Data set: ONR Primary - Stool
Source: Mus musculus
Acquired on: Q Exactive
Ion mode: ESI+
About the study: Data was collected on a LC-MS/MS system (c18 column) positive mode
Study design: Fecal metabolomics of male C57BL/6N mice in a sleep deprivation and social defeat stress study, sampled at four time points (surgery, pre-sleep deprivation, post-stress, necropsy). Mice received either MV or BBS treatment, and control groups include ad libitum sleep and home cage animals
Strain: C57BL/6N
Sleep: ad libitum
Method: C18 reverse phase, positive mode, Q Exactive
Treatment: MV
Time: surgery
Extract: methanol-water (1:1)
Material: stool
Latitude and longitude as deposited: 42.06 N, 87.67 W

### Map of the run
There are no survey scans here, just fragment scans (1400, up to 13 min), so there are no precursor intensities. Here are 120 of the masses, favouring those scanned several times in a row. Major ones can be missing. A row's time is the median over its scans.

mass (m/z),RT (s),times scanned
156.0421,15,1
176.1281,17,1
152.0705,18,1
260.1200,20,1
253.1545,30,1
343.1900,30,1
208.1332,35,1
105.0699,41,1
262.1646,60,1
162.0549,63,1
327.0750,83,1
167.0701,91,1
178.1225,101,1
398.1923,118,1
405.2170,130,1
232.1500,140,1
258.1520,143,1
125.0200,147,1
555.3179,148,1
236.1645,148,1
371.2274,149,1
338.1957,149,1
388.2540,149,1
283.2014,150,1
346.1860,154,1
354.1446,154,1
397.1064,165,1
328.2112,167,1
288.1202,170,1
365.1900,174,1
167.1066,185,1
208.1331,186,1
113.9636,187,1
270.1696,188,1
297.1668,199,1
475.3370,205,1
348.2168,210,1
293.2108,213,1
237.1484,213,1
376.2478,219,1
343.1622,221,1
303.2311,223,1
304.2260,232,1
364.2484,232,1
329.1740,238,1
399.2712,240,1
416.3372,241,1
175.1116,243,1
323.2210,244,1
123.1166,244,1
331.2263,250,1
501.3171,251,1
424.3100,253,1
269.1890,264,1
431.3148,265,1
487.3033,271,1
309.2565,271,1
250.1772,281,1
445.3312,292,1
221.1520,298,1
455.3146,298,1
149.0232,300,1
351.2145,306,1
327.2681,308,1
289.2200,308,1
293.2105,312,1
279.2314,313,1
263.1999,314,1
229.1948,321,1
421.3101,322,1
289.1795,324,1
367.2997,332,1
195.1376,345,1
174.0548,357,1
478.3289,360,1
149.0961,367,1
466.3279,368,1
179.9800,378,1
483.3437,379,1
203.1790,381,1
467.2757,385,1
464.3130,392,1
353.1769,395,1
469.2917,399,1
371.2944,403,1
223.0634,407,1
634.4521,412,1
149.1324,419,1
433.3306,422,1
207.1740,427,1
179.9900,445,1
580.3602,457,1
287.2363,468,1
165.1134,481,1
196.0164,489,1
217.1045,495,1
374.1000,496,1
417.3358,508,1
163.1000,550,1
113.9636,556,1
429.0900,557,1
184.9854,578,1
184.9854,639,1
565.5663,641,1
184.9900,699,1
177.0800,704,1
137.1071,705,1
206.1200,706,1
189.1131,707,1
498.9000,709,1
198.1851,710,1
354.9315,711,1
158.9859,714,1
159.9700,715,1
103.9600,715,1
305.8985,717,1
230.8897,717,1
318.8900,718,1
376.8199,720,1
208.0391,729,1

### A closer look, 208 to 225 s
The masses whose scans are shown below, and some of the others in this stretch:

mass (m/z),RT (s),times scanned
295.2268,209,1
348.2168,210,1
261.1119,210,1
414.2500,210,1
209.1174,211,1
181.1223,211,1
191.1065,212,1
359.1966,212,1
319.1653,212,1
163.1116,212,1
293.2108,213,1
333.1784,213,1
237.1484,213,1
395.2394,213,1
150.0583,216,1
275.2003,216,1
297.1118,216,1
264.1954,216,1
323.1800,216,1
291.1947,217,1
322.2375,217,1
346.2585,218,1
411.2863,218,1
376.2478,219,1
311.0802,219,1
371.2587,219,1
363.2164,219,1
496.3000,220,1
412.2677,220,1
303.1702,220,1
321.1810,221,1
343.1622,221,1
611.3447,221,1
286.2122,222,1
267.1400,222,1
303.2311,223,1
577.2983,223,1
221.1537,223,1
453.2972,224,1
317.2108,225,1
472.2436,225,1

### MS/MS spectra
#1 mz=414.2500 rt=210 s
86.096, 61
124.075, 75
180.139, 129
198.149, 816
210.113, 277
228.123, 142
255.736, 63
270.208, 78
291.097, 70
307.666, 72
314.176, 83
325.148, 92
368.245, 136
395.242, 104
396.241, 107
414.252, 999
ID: Losses from the precursor: H2O to 396.241, CH2O2 to 368.245. Fragments with one fitting formula: 124.075 C7H10NO+, 86.096 C5H12N+.

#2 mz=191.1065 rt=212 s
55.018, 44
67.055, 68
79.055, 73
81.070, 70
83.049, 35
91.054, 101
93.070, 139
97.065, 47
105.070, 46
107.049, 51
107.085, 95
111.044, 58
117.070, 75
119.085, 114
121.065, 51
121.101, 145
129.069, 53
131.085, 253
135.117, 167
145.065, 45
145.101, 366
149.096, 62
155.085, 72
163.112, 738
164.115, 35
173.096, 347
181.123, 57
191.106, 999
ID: The ion is C12H15O2+.
Assigned peaks: 55.018: C3H3O+ | 67.055: C5H7+ | 79.055: C6H7+ | 81.070: C6H9+ | 83.049: C5H7O+ | 91.054: C7H7+ | 93.070: C7H9+ (loss of C5H6O2) | 97.065: C6H9O+ (loss of C6H6O) | 105.070: C8H9+ (loss of C4H6O2) | 107.049: C7H7O+ (loss of C5H8O) | 107.085: C8H11+ (loss of C4H4O2) | 111.044: C6H7O2+ (loss of C6H8) | 117.070: C9H9+ (loss of C3H6O2) | 119.085: C9H11+ (loss of C3H4O2) | 121.065: C8H9O+ (loss of C4H6O) | 121.101: C9H13+ (loss of C3H2O2) | 129.069: C10H9+ (loss of C2H6O2) | 131.085: C10H11+ (loss of C2H4O2) | 135.117: C10H15+ (loss of C2O2) | 145.065: C10H9O+ (loss of C2H6O) | 145.101: C11H13+ (loss of CH2O2) | 149.096: C10H13O+ (loss of C2H2O) | 155.085: C12H11+ (loss of 2 H2O) | 163.112: C11H15O+ (loss of CO) | 173.096: C12H13O+ (loss of H2O) | 191.106: C12H15O2+ precursor

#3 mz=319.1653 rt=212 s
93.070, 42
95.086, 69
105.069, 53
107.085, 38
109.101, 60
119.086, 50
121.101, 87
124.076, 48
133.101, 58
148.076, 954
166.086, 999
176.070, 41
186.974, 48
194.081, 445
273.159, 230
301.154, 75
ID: C17H23N2O4+; most likely C17H22N2O4 as [M+H]+. No structure assigned.
Assigned peaks: 93.070: C7H9+ | 95.086: C7H11+ | 105.069: C8H9+ | 109.101: C8H13+ | 119.086: C9H11+ | 121.101: C9H13+ | 124.076: C7H10NO+ | 133.101: C10H13+ | 148.076: C9H10NO+ | 166.086: C9H12NO2+ | 176.070: C10H10NO2+ | 194.081: C10H12NO3+ | 273.159: C16H21N2O2+ (loss of CH2O2) | 301.154: C17H21N2O3+ (loss of H2O)

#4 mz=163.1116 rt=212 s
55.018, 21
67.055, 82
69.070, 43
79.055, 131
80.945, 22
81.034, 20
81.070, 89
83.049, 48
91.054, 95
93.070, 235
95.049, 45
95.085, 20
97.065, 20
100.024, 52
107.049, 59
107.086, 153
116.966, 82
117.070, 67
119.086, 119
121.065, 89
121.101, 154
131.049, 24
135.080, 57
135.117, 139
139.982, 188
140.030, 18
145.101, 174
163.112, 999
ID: The ion is C11H15O+.
Assigned peaks: 55.018: C3H3O+ | 67.055: C5H7+ (loss of C6H8O) | 69.070: C5H9+ (loss of C6H6O) | 79.055: C6H7+ (loss of C5H8O) | 81.034: C5H5O+ (loss of C6H10) | 81.070: C6H9+ (loss of C5H6O) | 83.049: C5H7O+ (loss of C6H8) | 91.054: C7H7+ (loss of C4H8O) | 93.070: C7H9+ (loss of C4H6O) | 95.049: C6H7O+ (loss of C5H8) | 95.085: C7H11+ (loss of C4H4O) | 97.065: C6H9O+ (loss of C5H6) | 107.049: C7H7O+ (loss of C4H8) | 107.086: C8H11+ (loss of C3H4O) | 117.070: C9H9+ (loss of C2H6O) | 119.086: C9H11+ (loss of C2H4O) | 121.065: C8H9O+ (loss of C3H6) | 121.101: C9H13+ (loss of C2H2O) | 135.080: C9H11O+ (loss of C2H4) | 135.117: C10H15+ (loss of CO) | 145.101: C11H13+ (loss of H2O) | 163.112: C11H15O+ precursor

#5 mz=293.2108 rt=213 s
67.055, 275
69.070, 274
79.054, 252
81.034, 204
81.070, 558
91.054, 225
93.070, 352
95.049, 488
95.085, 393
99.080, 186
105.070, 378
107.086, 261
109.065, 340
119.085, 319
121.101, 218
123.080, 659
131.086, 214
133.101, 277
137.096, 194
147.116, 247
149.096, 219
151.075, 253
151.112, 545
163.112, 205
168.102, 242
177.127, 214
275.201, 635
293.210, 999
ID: The ion is C18H29O3+.
Assigned peaks: 67.055: C5H7+ | 69.070: C5H9+ | 79.054: C6H7+ | 81.034: C5H5O+ | 81.070: C6H9+ | 91.054: C7H7+ | 93.070: C7H9+ | 95.049: C6H7O+ | 95.085: C7H11+ | 99.080: C6H11O+ | 105.070: C8H9+ | 107.086: C8H11+ | 109.065: C7H9O+ | 119.085: C9H11+ | 121.101: C9H13+ | 123.080: C8H11O+ | 131.086: C10H11+ | 133.101: C10H13+ | 137.096: C9H13O+ | 147.116: C11H15+ | 149.096: C10H13O+ | 151.075: C9H11O2+ | 151.112: C10H15O+ | 163.112: C11H15O+ | 177.127: C12H17O+ | 275.201: C18H27O2+ (loss of H2O) | 293.210: C18H29O3+ precursor

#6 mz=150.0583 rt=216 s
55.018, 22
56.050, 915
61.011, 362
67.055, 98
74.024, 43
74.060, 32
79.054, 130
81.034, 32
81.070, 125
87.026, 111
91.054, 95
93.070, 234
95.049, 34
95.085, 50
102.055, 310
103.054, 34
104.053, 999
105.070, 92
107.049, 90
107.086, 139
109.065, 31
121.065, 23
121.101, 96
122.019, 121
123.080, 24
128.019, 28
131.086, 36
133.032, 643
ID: [M+H]+ of C5H11NO2S. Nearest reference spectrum Methionine, C(CSC)C(N)C(=O)O; the fit is partial, so an isomer is as likely.
Assigned peaks: 56.050: C3H6N+ (loss of C2H6O2S) | 61.011: C2H5S+ (loss of C3H7NO2) | 74.024: C2H4NO2+ (loss of C3H8S) | 74.060: C3H8NO+ (loss of C2H4OS) | 87.026: C4H7S+ (loss of CH5NO2) | 102.055: C4H8NO2+ (loss of CH4S) | 104.053: C4H10NS+ (loss of CH2O2) | 133.032: C5H9O2S+ (loss of NH3)

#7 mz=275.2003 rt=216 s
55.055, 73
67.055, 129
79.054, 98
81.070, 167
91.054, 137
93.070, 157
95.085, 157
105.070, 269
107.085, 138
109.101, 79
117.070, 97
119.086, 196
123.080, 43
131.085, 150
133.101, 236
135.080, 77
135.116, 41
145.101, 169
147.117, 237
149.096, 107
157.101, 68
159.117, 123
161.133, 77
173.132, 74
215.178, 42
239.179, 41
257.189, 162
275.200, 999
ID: Formula only (level 4): ion C18H27O2+; adduct uncertain.
Assigned peaks: 55.055: C4H7+ | 67.055: C5H7+ | 79.054: C6H7+ | 81.070: C6H9+ | 91.054: C7H7+ | 93.070: C7H9+ | 95.085: C7H11+ | 105.070: C8H9+ | 107.085: C8H11+ | 109.101: C8H13+ | 117.070: C9H9+ | 119.086: C9H11+ | 123.080: C8H11O+ | 131.085: C10H11+ | 133.101: C10H13+ | 135.080: C9H11O+ | 135.116: C10H15+ | 145.101: C11H13+ | 147.117: C11H15+ | 149.096: C10H13O+ | 157.101: C12H13+ | 159.117: C12H15+ | 161.133: C12H17+ | 173.132: C13H17+ | 239.179: C18H23+ (loss of 2 H2O) | 257.189: C18H25O+ (loss of H2O) | 275.200: C18H27O2+ precursor

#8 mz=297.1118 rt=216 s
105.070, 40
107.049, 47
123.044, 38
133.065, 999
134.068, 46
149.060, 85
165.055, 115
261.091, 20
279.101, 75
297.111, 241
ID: Level 3: related to the [M+H-H2O]+ ion of Enterolactone, O=C1OCC(Cc2cccc(O)c2)C1Cc1cccc(O)c1, with +O (+15.9949 Da). That gives C18H17O4+. Reads as an extra oxygen (hydroxylated or oxidized form). The formula is firmer than the structure.
Assigned peaks: 105.070: C8H9+ | 107.049: C7H7O+ | 123.044: C7H7O2+ | 133.065: C9H9O+ | 149.060: C9H9O2+ | 165.055: C9H9O3+ | 261.091: C18H13O2+ (loss of 2 H2O) | 279.101: C18H15O3+ (loss of H2O) | 297.111: C18H17O4+ precursor

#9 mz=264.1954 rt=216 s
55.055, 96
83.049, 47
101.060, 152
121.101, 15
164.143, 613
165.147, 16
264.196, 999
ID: The ion is C16H26NO2+.
Assigned peaks: 55.055: C4H7+ | 83.049: C5H7O+ | 101.060: C5H9O2+ | 164.143: C11H18N+ | 264.196: C16H26NO2+ precursor

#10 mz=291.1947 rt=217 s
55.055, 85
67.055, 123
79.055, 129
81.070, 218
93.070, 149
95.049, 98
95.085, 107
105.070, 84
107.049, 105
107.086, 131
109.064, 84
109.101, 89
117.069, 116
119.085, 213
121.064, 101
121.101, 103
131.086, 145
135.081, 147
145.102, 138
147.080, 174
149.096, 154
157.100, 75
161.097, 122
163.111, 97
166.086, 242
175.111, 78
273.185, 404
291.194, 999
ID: The ion is C18H27O3+.
Assigned peaks: 55.055: C4H7+ | 67.055: C5H7+ | 79.055: C6H7+ | 81.070: C6H9+ | 93.070: C7H9+ | 95.049: C6H7O+ | 95.085: C7H11+ | 105.070: C8H9+ | 107.049: C7H7O+ | 107.086: C8H11+ | 109.064: C7H9O+ | 109.101: C8H13+ | 117.069: C9H9+ | 119.085: C9H11+ | 121.064: C8H9O+ | 121.101: C9H13+ | 131.086: C10H11+ | 135.081: C9H11O+ | 145.102: C11H13+ | 147.080: C10H11O+ | 149.096: C10H13O+ | 157.100: C12H13+ | 161.097: C11H13O+ | 175.111: C12H15O+ | 273.185: C18H25O2+ (loss of H2O) | 291.194: C18H27O3+ precursor

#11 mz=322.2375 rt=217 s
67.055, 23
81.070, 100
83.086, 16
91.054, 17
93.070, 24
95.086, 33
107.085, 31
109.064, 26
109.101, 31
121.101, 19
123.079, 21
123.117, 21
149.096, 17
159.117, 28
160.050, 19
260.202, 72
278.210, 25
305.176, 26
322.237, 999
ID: The ion is C19H32NO3+.
Assigned peaks: 67.055: C5H7+ | 81.070: C6H9+ | 83.086: C6H11+ | 91.054: C7H7+ | 93.070: C7H9+ | 95.086: C7H11+ | 107.085: C8H11+ | 109.064: C7H9O+ | 109.101: C8H13+ | 121.101: C9H13+ | 123.079: C8H11O+ | 123.117: C9H15+ | 149.096: C10H13O+ | 159.117: C12H15+ | 260.202: C17H26NO+ (loss of C2H6O2) | 322.237: C19H32NO3+ precursor

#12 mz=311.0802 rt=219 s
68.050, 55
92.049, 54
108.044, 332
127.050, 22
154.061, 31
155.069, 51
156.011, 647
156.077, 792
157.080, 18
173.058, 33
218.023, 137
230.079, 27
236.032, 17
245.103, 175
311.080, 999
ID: Level 2: Sulfadimethoxine | C12H14N4O4S | [M+H]+ | COc1cc(NS(=O)(=O)c2ccc(N)cc2)nc(OC)n1.
Assigned peaks: 92.049: C6H6N+ | 108.044: C6H6NO+ | 127.050: C5H7N2O2+ | 154.061: C6H8N3O2+ | 156.011: C6H6NO2S+ | 156.077: C6H10N3O2+ | 218.023: C6H8N3O4S+ (loss of C6H7N) | 245.103: C12H13N4O2+ (loss of H2O2S) | 311.080: C12H15N4O4S+ precursor

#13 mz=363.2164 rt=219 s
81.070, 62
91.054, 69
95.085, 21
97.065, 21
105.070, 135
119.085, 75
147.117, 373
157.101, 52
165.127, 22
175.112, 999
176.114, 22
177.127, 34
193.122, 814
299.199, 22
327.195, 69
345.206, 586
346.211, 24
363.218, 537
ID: The ion is C21H31O5+.
Assigned peaks: 81.070: C6H9+ | 91.054: C7H7+ | 105.070: C8H9+ | 119.085: C9H11+ | 147.117: C11H15+ | 157.101: C12H13+ | 175.112: C12H15O+ | 193.122: C12H17O2+ | 327.195: C21H27O3+ (loss of 2 H2O) | 345.206: C21H29O4+ (loss of H2O) | 363.218: C21H31O5+ precursor

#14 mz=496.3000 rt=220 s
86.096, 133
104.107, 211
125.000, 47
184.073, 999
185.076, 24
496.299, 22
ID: [M+H]+ of PC 15:0, C23H46NO8P.
Assigned peaks: 86.096: C5H12N+ | 104.107: C5H14NO+ | 125.000: C2H6O4P+ | 184.073: C5H15NO4P+ | 496.299: C23H47NO8P+ precursor

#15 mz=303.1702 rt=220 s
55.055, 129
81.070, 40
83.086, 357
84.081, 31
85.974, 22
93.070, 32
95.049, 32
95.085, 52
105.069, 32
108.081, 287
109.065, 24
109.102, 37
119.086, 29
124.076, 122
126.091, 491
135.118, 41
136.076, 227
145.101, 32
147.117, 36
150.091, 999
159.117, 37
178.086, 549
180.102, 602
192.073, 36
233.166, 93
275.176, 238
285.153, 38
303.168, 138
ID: The ion is C17H23N2O3+.
Assigned peaks: 55.055: C4H7+ | 81.070: C6H9+ | 83.086: C6H11+ | 95.085: C7H11+ | 108.081: C7H10N+ | 124.076: C7H10NO+ | 126.091: C7H12NO+ | 135.118: C10H15+ | 136.076: C8H10NO+ | 150.091: C9H12NO+ | 178.086: C10H12NO2+ | 180.102: C10H14NO2+ | 275.176: C16H23N2O2+ (loss of CO) | 303.168: C17H23N2O3+ precursor

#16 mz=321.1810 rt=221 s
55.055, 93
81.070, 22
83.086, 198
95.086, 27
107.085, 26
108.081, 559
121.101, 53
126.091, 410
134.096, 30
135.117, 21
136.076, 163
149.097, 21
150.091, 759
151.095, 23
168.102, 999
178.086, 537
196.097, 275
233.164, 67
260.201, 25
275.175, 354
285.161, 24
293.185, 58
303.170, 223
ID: C17H25N2O4+; most likely C17H24N2O4 as [M+H]+. No structure assigned.
Assigned peaks: 55.055: C4H7+ | 83.086: C6H11+ | 108.081: C7H10N+ | 121.101: C9H13+ | 126.091: C7H12NO+ | 136.076: C8H10NO+ | 150.091: C9H12NO+ | 168.102: C9H14NO2+ | 178.086: C10H12NO2+ | 196.097: C10H14NO3+ | 233.164: C14H21N2O+ (loss of C3H4O3) | 275.175: C16H23N2O2+ (loss of CH2O2) | 293.185: C16H25N2O3+ (loss of CO) | 303.170: C17H23N2O3+ (loss of H2O)

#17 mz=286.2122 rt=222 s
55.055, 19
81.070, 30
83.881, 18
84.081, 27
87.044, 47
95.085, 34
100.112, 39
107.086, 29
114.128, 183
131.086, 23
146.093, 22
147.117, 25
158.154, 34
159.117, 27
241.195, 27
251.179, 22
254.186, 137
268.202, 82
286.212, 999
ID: C14H28N3O3+ fits the precursor's mass; [M+H]+ of C14H27N3O3. Structure not assigned.
Assigned peaks: 55.055: C4H7+ | 81.070: C6H9+ | 84.081: C5H10N+ | 87.044: C4H7O2+ | 95.085: C7H11+ | 100.112: C6H14N+ | 107.086: C8H11+ | 114.128: C7H16N+ | 131.086: C10H11+ | 146.093: C5H12N3O2+ | 147.117: C11H15+ | 158.154: C9H20NO+ | 159.117: C12H15+ | 254.186: C13H24N3O2+ (loss of CH4O) | 268.202: C14H26N3O2+ (loss of H2O) | 286.212: C14H28N3O3+ precursor

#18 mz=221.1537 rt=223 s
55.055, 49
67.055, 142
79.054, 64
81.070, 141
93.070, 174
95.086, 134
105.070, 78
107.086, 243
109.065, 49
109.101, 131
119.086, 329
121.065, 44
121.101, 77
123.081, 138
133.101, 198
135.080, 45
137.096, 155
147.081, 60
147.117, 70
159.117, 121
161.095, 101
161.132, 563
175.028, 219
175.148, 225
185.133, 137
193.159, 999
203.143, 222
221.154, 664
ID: The ion is C14H21O2+.
Candidates, with the chance of each: 1-oxacyclopentadeca-7,10,13-trien-2-one, O=C1CCCCC=CCC=CCC=CCO1 as [M+H]+, p=0.06 | 1a,1b-dihomo-jasmonic acid, CCC=CCC1C(=O)CCC1CCCC(=O)O as [M+H-H2O]+, p=0.06 | C=C1CCC=C(C)CCC2CC(=O)OCC12 as [M+H]+, p=0.03 | something else, p=0.85
Assigned peaks: 55.055: C4H7+ | 67.055: C5H7+ | 79.054: C6H7+ | 81.070: C6H9+ | 93.070: C7H9+ | 95.086: C7H11+ | 105.070: C8H9+ | 107.086: C8H11+ | 109.065: C7H9O+ | 109.101: C8H13+ | 119.086: C9H11+ | 121.065: C8H9O+ | 121.101: C9H13+ | 123.081: C8H11O+ (loss of C6H10O) | 133.101: C10H13+ (loss of C4H8O2) | 135.080: C9H11O+ (loss of C5H10O) | 137.096: C9H13O+ (loss of C5H8O) | 147.081: C10H11O+ (loss of C4H10O) | 147.117: C11H15+ (loss of C3H6O2) | 159.117: C12H15+ (loss of C2H6O2) | 161.132: C12H17+ (loss of C2H4O2) | 175.148: C13H19+ (loss of CH2O2) | 185.133: C14H17+ (loss of 2 H2O) | 193.159: C13H21O+ (loss of CO) | 203.143: C14H19O+ (loss of H2O) | 221.154: C14H21O2+ precursor

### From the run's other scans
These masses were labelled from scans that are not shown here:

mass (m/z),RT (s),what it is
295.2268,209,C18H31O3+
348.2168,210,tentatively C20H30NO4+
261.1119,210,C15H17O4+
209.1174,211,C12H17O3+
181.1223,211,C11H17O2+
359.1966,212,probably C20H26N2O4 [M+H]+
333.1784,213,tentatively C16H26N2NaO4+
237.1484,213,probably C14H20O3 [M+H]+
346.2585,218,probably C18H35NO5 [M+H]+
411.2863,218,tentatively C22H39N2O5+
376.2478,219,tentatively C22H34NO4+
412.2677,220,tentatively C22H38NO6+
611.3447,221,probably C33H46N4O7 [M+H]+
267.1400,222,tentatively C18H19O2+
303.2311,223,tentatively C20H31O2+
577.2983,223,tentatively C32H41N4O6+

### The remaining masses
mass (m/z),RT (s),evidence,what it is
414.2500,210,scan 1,no label
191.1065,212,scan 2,C12H15O2+
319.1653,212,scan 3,probably C17H22N2O4 [M+H]+
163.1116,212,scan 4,C11H15O+
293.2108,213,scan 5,C18H29O3+
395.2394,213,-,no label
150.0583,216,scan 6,"tentatively Methionine or an isomer, C5H11NO2S [M+H]+"
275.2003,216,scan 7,C18H27O2+
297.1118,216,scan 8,C18H17O4+
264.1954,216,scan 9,C16H26NO2+
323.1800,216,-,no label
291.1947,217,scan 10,C18H27O3+
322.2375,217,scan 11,C19H32NO3+
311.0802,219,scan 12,"putatively Sulfadimethoxine, C12H14N4O4S [M+H]+, often an added standard"
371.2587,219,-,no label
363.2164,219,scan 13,C21H31O5+
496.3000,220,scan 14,"PC 15:0, C23H46NO8P [M+H]+"
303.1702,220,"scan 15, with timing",probably [M+H-H2O]+ of the molecule that gives 321.1810 (C17H24N2O4)
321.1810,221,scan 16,probably C17H24N2O4 [M+H]+
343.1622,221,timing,probably [M+Na]+ of the molecule that gives 321.1810 (C17H24N2O4)
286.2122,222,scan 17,probably C14H27N3O3 [M+H]+
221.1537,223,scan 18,C14H21O2+
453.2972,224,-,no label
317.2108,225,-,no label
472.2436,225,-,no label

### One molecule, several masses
- At 221 s, 3 masses probably come from one molecule, C17H24N2O4: 321.1810 [M+H]+, 343.1622 [M+Na]+ and 303.1702 [M+H-H2O]+.